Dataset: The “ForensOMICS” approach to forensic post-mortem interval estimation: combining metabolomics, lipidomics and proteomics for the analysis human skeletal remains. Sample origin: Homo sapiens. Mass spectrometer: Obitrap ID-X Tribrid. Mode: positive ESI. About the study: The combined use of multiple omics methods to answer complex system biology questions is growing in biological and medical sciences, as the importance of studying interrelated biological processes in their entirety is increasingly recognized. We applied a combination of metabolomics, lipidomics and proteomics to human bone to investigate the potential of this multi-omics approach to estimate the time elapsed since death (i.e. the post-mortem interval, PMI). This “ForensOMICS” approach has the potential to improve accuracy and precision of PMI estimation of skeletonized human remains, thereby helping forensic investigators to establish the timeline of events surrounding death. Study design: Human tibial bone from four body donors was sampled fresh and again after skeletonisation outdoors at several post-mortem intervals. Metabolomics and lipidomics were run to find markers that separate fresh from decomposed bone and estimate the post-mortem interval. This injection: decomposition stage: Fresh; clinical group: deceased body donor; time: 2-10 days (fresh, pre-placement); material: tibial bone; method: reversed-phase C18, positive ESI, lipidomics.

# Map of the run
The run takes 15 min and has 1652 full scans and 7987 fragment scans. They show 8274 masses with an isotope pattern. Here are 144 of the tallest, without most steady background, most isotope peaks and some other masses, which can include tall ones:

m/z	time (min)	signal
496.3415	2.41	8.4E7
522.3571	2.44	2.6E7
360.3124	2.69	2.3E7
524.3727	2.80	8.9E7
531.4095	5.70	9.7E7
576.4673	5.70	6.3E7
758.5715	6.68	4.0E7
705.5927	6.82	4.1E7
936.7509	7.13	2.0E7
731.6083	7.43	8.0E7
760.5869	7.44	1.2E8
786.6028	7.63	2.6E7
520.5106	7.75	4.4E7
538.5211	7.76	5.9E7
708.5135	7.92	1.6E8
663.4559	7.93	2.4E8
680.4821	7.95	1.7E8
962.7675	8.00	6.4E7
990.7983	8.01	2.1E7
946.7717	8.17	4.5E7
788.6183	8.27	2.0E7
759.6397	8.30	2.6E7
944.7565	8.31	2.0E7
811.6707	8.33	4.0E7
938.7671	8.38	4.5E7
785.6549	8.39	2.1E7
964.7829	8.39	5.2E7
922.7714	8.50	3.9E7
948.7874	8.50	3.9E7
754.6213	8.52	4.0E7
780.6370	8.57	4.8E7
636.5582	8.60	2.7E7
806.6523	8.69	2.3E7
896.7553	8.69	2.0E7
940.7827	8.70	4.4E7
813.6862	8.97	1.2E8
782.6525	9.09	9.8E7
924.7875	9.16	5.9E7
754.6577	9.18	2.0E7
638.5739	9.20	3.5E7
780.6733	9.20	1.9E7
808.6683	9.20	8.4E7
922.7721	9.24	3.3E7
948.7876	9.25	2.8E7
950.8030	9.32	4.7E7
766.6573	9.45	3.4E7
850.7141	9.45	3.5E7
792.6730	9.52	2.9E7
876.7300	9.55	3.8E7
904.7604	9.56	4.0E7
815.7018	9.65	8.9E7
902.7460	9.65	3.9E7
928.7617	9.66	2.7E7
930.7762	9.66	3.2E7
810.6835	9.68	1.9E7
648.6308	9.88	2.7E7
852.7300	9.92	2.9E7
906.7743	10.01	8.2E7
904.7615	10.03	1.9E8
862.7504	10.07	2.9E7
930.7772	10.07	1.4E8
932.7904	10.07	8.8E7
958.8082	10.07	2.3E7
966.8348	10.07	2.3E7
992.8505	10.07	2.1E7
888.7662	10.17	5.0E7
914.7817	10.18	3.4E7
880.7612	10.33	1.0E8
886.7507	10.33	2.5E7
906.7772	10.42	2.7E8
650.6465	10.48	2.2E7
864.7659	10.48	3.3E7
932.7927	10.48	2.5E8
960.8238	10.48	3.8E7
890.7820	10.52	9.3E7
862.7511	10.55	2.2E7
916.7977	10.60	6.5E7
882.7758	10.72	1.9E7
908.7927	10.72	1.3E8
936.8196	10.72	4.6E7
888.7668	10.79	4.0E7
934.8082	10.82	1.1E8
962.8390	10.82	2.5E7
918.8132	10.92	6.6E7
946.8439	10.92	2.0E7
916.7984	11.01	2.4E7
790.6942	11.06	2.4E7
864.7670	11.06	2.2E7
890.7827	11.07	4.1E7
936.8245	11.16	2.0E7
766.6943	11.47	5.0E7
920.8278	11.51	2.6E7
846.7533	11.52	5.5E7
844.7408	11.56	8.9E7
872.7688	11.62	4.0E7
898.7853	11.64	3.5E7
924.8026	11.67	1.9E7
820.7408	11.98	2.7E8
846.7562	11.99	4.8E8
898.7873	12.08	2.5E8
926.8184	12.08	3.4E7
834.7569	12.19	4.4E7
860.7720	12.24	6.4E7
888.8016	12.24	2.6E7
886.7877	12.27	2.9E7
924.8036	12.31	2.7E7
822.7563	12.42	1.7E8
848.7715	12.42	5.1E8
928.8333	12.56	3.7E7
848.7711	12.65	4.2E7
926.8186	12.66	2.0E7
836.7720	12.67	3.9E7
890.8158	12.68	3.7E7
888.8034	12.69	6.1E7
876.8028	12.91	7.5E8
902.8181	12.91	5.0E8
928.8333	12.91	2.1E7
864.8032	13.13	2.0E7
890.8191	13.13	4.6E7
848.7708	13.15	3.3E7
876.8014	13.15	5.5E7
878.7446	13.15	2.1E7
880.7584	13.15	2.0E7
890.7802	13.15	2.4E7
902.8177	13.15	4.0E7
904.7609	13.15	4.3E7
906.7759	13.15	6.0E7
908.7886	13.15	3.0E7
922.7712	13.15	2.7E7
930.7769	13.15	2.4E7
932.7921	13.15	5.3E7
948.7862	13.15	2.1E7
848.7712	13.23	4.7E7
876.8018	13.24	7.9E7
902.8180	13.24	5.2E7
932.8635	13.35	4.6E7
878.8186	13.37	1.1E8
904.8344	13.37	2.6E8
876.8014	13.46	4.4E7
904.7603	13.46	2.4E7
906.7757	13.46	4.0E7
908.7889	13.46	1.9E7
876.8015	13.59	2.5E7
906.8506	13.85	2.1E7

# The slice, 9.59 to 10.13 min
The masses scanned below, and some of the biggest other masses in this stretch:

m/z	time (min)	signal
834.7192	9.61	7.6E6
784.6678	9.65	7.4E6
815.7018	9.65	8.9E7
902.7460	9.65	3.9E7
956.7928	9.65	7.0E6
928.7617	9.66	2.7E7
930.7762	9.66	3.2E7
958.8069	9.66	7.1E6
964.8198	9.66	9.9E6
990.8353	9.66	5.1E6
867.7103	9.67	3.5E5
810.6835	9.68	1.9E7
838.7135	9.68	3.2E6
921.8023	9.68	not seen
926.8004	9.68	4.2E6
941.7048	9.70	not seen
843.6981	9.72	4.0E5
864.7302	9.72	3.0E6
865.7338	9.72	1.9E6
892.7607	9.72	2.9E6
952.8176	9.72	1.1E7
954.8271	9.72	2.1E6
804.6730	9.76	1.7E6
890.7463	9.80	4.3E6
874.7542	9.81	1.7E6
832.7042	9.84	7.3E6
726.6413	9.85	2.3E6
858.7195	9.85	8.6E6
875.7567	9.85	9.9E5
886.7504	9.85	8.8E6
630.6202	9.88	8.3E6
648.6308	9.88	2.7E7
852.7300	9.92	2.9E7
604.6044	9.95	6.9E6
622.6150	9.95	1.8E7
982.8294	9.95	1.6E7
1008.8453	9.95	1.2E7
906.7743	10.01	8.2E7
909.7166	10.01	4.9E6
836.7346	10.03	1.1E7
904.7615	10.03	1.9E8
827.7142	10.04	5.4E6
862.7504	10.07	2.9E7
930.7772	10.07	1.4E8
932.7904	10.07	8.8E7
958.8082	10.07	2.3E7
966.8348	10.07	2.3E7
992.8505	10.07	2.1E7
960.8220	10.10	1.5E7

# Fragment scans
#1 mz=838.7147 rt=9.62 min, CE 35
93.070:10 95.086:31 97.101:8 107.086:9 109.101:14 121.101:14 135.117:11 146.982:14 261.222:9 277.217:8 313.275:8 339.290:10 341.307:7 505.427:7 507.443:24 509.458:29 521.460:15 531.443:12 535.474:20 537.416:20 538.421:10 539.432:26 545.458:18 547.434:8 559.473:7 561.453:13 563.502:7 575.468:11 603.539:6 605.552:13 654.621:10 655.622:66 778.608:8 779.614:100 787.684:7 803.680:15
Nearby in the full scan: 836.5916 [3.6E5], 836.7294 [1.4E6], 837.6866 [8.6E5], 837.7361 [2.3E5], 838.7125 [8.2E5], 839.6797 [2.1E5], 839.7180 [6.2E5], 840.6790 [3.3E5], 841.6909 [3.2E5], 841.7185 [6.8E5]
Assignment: The ion is C50H96NO8+. A better scan would help confirm this.
Annotated peaks:
  93.070: C7H9+
  95.086: C7H11+
  97.101: C7H13+
  107.086: C8H11+
  109.101: C8H13+
  261.222: C18H29O+
  277.217: C18H29O2+
  313.275: C19H37O3+
  339.290: C21H39O3+
  341.307: C21H41O3+
  505.427: C32H57O4+
  507.443: C32H59O4+
  509.458: C32H61O4+
  535.474: C34H63O4+
  537.416: C32H57O6+
  539.432: C32H59O6+
  563.502: C36H67O4+
  605.552: C39H73O4+
  655.622: C41H83O5+

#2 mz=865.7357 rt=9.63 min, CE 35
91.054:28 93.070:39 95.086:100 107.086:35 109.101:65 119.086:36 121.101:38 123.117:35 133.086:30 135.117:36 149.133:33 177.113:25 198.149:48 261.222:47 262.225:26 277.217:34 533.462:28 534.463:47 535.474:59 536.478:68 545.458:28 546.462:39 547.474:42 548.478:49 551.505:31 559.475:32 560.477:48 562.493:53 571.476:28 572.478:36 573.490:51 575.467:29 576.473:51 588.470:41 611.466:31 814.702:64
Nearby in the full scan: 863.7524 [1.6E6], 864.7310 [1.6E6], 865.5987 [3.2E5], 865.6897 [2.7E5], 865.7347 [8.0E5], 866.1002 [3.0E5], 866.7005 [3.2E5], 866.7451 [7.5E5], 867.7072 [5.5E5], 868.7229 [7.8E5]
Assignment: Low-mass fragments fit 149.133 C11H17+, 133.086 C6H13O3+, 123.117 C9H15+, 119.086 C9H11+, 109.101 C8H13+, 107.086 C8H11+, 95.086 C7H11+, 93.070 C7H9+, 91.054 C7H7+. Commonly read as 133.086 (polyethylene glycol unit), 91.054 (benzyl or tropylium), though other structures fit. The spectrum may be mixed.

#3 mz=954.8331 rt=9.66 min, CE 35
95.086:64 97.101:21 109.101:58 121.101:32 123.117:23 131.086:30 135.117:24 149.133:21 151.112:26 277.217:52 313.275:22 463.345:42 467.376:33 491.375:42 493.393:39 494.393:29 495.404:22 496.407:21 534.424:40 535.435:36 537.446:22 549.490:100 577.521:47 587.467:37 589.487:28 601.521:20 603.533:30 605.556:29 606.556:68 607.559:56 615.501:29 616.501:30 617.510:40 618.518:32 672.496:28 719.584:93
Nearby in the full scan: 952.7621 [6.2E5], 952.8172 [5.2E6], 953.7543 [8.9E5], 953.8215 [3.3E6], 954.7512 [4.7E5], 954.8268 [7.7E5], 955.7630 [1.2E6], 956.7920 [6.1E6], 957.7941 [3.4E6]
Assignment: Low-mass fragments fit 151.112 C10H15O+, 149.133 C11H17+, 131.086 C10H11+, 123.117 C9H15+, 109.101 C8H13+, 97.101 C7H13+, 95.086 C7H11+.

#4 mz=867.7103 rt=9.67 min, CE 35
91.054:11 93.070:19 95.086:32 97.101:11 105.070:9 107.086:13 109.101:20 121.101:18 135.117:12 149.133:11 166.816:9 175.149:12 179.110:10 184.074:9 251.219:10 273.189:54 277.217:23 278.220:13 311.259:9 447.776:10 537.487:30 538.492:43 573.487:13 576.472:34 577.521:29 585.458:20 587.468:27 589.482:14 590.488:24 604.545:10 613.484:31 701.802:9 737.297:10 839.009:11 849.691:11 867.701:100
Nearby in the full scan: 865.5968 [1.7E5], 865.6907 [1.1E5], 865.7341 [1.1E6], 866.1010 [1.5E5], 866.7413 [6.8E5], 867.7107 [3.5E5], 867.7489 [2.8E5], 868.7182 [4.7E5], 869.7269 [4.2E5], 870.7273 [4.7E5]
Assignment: Low-mass fragments fit 149.133 C11H17+, 109.101 C8H13+, 107.086 C8H11+, 105.070 C8H9+, 97.101 C7H13+, 95.086 C7H11+, 93.070 C7H9+, 91.054 C7H7+. Commonly read as 91.054 (benzyl or tropylium), though other structures fit.

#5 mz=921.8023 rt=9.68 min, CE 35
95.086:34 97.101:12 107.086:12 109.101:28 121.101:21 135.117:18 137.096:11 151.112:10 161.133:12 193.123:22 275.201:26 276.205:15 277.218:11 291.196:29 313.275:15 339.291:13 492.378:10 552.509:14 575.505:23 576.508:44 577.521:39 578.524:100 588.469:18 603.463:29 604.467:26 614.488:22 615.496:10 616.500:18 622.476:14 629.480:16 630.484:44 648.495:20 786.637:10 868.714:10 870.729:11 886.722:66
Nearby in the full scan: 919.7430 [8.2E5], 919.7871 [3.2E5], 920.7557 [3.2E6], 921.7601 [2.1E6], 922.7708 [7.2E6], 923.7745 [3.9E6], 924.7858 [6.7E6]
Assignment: Low-mass fragments fit 161.133 C12H17+, 151.112 C10H15O+, 137.096 C9H13O+, 109.101 C8H13+, 107.086 C8H11+, 97.101 C7H13+, 95.086 C7H11+.

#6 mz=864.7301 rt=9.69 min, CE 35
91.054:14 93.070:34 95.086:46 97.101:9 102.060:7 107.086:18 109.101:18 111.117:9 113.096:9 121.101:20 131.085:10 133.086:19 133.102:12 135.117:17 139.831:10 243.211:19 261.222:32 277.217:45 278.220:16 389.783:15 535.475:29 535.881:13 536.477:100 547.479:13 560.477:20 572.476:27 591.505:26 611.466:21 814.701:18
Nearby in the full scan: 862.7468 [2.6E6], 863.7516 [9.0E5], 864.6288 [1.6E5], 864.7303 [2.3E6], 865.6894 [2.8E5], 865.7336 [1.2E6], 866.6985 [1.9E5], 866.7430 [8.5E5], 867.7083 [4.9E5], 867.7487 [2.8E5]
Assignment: Low-mass fragments fit 133.102 C10H13+, 133.086 C6H13O3+, 131.085 C10H11+, 113.096 C7H13O+, 111.117 C8H15+, 109.101 C8H13+, 107.086 C8H11+, 97.101 C7H13+, 95.086 C7H11+, 93.070 C7H9+, 91.054 C7H7+. Commonly read as 133.086 (polyethylene glycol unit), though other structures fit.

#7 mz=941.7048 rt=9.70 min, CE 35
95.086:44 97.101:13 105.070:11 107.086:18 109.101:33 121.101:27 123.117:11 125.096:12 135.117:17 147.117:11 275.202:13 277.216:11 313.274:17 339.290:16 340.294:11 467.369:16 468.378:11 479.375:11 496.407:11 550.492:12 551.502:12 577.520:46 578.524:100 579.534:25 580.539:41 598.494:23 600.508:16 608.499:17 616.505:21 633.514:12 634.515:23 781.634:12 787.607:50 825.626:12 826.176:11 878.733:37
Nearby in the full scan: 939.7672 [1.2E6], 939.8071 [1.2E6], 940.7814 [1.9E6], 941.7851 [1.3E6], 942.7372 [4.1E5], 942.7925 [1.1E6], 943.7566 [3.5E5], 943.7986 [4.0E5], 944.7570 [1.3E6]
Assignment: Low-mass fragments fit 147.117 C11H15+, 125.096 C8H13O+, 123.117 C9H15+, 109.101 C8H13+, 107.086 C8H11+, 105.070 C8H9+, 97.101 C7H13+, 95.086 C7H11+.

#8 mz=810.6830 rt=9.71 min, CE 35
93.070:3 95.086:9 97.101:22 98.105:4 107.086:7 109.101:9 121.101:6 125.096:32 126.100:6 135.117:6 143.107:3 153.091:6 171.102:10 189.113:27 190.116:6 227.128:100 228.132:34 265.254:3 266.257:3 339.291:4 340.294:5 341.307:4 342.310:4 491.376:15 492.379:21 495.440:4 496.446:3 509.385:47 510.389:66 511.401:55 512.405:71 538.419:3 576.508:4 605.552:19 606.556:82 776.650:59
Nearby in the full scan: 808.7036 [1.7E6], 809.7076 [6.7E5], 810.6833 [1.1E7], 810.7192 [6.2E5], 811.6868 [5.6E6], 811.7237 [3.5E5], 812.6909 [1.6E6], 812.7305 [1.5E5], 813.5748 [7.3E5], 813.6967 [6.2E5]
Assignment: C48H92NO8+; most likely C48H88O8 as [M+NH4]+. No structure assigned. Class: Glycerolipids.
Annotated peaks:
  95.086: C7H11+
  97.101: C7H13+
  107.086: C8H11+
  109.101: C8H13+
  125.096: C8H13O+
  153.091: C9H13O2+
  171.102: C9H15O3+
  189.113: C9H17O4+
  227.128: C12H19O4+
  339.291: C21H39O3+
  341.307: C21H41O3+
  495.440: C31H59O4+
  509.385: C30H53O6+
  511.401: C30H55O6+
  605.552: C39H73O4+
  776.650: C48H88O7+•

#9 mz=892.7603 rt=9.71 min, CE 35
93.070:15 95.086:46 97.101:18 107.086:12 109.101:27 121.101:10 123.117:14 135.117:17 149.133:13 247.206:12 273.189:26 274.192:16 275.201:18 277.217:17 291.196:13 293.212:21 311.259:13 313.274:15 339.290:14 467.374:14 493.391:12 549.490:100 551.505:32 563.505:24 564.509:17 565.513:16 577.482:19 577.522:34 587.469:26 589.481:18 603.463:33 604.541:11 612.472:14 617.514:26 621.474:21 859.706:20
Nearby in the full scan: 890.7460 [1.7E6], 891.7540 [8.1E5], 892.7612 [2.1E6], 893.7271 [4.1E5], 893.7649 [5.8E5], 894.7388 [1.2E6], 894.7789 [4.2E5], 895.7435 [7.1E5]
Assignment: Low-mass fragments fit 149.133 C11H17+, 123.117 C9H15+, 109.101 C8H13+, 107.086 C8H11+, 97.101 C7H13+, 95.086 C7H11+, 93.070 C7H9+.

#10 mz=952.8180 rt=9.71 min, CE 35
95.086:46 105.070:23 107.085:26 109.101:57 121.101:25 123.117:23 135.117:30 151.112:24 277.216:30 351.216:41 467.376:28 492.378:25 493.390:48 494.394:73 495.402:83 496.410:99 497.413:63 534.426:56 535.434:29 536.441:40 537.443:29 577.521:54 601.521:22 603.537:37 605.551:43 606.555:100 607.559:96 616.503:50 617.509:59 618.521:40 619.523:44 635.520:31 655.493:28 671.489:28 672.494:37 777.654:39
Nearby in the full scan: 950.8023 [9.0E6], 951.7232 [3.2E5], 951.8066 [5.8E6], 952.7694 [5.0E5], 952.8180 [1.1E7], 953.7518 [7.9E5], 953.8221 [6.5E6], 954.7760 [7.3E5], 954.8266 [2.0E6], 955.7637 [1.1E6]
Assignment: Low-mass fragments fit 151.112 C10H15O+, 123.117 C9H15+, 109.101 C8H13+, 107.085 C8H11+, 105.070 C8H9+, 95.086 C7H11+.

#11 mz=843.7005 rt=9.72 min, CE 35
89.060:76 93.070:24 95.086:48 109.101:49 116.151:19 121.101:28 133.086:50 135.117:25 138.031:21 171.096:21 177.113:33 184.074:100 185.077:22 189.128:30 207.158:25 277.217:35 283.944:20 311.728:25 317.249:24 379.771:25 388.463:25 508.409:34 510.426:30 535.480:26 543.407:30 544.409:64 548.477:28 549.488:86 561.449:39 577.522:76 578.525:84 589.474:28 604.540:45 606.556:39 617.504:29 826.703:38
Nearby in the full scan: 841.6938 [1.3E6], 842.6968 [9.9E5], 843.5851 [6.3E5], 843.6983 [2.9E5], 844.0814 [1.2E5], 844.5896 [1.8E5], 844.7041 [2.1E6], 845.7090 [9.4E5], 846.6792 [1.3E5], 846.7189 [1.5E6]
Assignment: Low-mass fragments fit 133.086 C6H13O3+, 109.101 C8H13+, 95.086 C7H11+, 93.070 C7H9+, 89.060 C4H9O2+. Commonly read as 133.086 (polyethylene glycol unit), 89.060 (polyethylene glycol unit), though other structures fit. The spectrum may be mixed.

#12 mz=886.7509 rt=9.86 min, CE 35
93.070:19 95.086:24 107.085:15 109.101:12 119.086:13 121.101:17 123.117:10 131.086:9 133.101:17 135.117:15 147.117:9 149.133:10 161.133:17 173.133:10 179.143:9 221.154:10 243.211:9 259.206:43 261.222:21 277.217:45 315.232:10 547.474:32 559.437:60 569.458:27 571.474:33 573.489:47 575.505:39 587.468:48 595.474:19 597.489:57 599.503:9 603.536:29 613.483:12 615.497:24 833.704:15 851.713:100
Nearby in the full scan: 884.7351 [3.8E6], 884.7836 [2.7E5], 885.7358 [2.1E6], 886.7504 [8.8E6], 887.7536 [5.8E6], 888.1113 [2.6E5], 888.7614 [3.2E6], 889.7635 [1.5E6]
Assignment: Ion formula probably C55H100NO7+.
Annotated peaks:
  93.070: C7H9+
  95.086: C7H11+
  107.085: C8H11+
  109.101: C8H13+
  119.086: C9H11+
  123.117: C9H15+
  131.086: C10H11+
  133.101: C10H13+
  147.117: C11H15+
  149.133: C11H17+
  161.133: C12H17+
  173.133: C13H17+
  179.143: C12H19O+
  221.154: C14H21O2+
  243.211: C18H27+
  259.206: C18H27O+
  261.222: C18H29O+
  277.217: C18H29O2+
  315.232: C21H31O2+
  547.474: C35H63O4+
  559.437: C35H59O5+
  569.458: C37H61O4+
  571.474: C37H63O4+
  573.489: C37H65O4+
  575.505: C37H67O4+
  587.468: C37H63O5+
  597.489: C39H65O4+
  599.503: C39H67O4+
  603.536: C39H71O4+
  613.483: C39H65O5+
  615.497: C39H67O5+
  833.704: C55H93O5+
  851.713: C55H95O6+

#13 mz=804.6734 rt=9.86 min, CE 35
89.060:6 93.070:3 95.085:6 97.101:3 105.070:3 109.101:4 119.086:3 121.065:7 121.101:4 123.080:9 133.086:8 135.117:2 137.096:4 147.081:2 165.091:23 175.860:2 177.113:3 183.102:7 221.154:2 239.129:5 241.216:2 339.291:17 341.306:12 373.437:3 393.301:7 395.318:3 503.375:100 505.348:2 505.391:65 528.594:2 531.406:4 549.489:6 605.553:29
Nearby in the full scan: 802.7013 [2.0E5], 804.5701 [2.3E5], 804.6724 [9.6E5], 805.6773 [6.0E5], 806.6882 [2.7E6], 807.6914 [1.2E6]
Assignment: Ion formula probably C49H90NO7+.
Annotated peaks:
  95.085: C7H11+
  109.101: C8H13+
  121.065: C8H9O+
  123.080: C8H11O+
  165.091: C10H13O2+
  183.102: C10H15O3+
  239.129: C13H19O4+
  339.291: C21H39O3+
  341.306: C21H41O3+
  393.301: C24H41O4+
  503.375: C31H51O5+
  505.391: C31H53O5+
  531.406: C33H55O5+
  549.489: C35H65O4+
  605.553: C39H73O4+

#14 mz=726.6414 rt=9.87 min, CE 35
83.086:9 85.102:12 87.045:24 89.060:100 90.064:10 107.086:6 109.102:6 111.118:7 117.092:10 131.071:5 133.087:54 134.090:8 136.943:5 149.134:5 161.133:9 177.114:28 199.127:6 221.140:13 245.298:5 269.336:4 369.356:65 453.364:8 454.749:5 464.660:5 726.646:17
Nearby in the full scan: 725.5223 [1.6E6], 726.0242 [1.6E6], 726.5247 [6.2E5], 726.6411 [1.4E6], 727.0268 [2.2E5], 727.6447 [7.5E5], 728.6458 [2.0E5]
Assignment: Low-mass fragments fit 111.118 C8H15+, 107.086 C8H11+, 89.060 C4H9O2+, 87.045 C4H7O2+, 85.102 C6H13+, 83.086 C6H11+. Commonly read as 89.060 (polyethylene glycol unit), though other structures fit. The spectrum may be mixed.

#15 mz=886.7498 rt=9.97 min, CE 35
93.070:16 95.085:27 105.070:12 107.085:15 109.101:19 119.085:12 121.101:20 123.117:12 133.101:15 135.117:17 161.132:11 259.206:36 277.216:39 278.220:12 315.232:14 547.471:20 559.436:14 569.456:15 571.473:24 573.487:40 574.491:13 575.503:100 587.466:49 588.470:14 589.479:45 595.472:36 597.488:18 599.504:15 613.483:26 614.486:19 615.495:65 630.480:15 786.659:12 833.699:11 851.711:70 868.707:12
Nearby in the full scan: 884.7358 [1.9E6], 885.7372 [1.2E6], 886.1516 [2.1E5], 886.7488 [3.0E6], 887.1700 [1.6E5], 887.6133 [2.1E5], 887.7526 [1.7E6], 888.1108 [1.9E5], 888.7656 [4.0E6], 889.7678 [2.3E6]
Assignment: Ion formula probably C55H100NO7+.
Annotated peaks:
  93.070: C7H9+
  95.085: C7H11+
  105.070: C8H9+
  107.085: C8H11+
  109.101: C8H13+
  119.085: C9H11+
  123.117: C9H15+
  133.101: C10H13+
  161.132: C12H17+
  259.206: C18H27O+
  277.216: C18H29O2+
  315.232: C21H31O2+
  547.471: C35H63O4+
  559.436: C35H59O5+
  569.456: C37H61O4+
  571.473: C37H63O4+
  573.487: C37H65O4+
  575.503: C37H67O4+
  587.466: C37H63O5+
  597.488: C39H65O4+
  599.504: C39H67O4+
  613.483: C39H65O5+
  786.659: C49H88NO6+
  833.699: C55H93O5+
  851.711: C55H95O6+

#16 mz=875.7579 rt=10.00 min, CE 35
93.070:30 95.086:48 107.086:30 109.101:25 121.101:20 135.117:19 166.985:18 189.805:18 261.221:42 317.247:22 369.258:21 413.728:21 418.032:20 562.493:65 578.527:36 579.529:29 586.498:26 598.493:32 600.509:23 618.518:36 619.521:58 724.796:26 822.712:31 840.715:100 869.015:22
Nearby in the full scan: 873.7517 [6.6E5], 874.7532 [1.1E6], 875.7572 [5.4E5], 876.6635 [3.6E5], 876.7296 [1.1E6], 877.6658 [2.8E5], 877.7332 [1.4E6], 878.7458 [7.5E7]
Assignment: Low-mass fragments fit 109.101 C8H13+, 107.086 C8H11+, 95.086 C7H11+, 93.070 C7H9+.

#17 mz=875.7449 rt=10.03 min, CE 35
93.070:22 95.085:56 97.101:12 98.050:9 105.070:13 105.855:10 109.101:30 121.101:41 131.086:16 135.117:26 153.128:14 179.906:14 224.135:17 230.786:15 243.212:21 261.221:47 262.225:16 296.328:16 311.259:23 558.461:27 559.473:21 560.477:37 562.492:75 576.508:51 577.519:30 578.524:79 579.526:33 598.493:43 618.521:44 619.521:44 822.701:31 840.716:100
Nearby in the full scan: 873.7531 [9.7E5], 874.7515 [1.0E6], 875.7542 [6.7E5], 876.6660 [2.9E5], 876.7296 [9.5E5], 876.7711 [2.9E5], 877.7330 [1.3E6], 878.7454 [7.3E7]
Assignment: Ion formula probably C53H99N2O7+. This ion alone may not settle the call.
Annotated peaks:
  93.070: C7H9+
  95.085: C7H11+
  97.101: C7H13+
  105.070: C8H9+
  109.101: C8H13+
  131.086: C10H11+
  153.128: C10H17O+
  243.212: C18H27+
  261.221: C18H29O+
  311.259: C19H35O3+
  559.473: C36H63O4+
  577.519: C37H69O4+
  822.701: C53H92NO5+

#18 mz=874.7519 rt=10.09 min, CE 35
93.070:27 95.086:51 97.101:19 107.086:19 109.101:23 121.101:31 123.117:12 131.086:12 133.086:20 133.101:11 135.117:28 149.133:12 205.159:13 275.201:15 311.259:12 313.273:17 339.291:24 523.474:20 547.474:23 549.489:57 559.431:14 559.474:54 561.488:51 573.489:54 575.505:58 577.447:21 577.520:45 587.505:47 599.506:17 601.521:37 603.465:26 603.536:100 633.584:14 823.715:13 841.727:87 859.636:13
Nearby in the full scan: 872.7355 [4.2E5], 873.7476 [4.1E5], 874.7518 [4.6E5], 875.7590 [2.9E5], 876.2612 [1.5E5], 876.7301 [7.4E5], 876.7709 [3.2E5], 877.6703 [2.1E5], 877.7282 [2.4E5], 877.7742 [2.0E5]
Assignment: Ion formula probably C54H100NO7+. This ion alone may not settle the call.
Annotated peaks:
  93.070: C7H9+
  95.086: C7H11+
  97.101: C7H13+
  107.086: C8H11+
  109.101: C8H13+
  123.117: C9H15+
  131.086: C10H11+
  133.101: C10H13+
  149.133: C11H17+
  205.159: C14H21O+
  275.201: C18H27O2+
  311.259: C19H35O3+
  313.273: C19H37O3+
  339.291: C21H39O3+
  523.474: C33H63O4+
  547.474: C35H63O4+
  549.489: C35H65O4+
  559.474: C36H63O4+
  561.488: C36H65O4+
  573.489: C37H65O4+
  575.505: C37H67O4+
  577.447: C35H61O6+
  577.520: C37H69O4+
  587.505: C38H67O4+
  599.506: C39H67O4+
  601.521: C39H69O4+
  603.465: C37H63O6+
  603.536: C39H71O4+
  633.584: C41H77O4+

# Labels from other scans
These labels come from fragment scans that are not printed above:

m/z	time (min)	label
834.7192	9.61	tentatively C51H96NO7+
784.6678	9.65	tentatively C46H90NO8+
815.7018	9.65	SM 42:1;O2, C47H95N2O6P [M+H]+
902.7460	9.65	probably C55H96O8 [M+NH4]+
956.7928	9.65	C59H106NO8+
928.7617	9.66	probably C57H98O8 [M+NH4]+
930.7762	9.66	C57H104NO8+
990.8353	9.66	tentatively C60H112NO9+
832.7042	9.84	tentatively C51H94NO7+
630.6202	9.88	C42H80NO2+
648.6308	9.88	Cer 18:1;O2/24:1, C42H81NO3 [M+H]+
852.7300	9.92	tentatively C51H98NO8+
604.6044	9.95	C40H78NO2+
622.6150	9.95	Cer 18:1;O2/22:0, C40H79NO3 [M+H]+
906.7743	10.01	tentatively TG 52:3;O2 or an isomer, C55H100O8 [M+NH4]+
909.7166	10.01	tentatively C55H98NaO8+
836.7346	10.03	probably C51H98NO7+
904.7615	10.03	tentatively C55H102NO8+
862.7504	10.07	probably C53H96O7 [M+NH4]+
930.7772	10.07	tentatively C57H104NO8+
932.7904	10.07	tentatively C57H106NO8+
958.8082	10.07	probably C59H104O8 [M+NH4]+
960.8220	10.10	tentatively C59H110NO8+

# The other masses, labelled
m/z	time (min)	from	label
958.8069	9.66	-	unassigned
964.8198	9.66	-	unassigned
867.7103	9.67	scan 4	unassigned
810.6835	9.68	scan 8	probably C48H88O8 [M+NH4]+
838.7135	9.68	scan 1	probably C50H96NO8+
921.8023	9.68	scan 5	unassigned
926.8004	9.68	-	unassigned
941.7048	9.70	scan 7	unassigned
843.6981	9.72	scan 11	unassigned
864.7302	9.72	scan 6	unassigned
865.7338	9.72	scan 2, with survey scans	probably an isotope peak of 864.7302
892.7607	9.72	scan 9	unassigned
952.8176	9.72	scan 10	unassigned
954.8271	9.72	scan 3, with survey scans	probably an isotope peak of 952.8176
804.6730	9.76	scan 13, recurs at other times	tentatively C49H90NO7+ (perhaps background, or a peak's tail)
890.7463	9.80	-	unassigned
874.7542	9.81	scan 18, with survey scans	probably an isotope peak of 873.7525, and not the ion that its scan alone suggests
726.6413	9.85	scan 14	unassigned
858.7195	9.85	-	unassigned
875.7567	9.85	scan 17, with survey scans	probably an isotope peak of 873.7525, and not the ion that its scan alone suggests
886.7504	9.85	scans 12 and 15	tentatively C55H100NO7+
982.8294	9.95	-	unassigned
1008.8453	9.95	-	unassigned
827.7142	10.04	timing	probably [M+H-H2O]+ of the molecule that gives 862.7504 (C53H96O7)
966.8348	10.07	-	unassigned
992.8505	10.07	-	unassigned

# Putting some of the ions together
- At 10.07 min, 2 masses probably come from one molecule, C53H96O7: 862.7504 [M+NH4]+ and 827.7142 [M+H-H2O]+.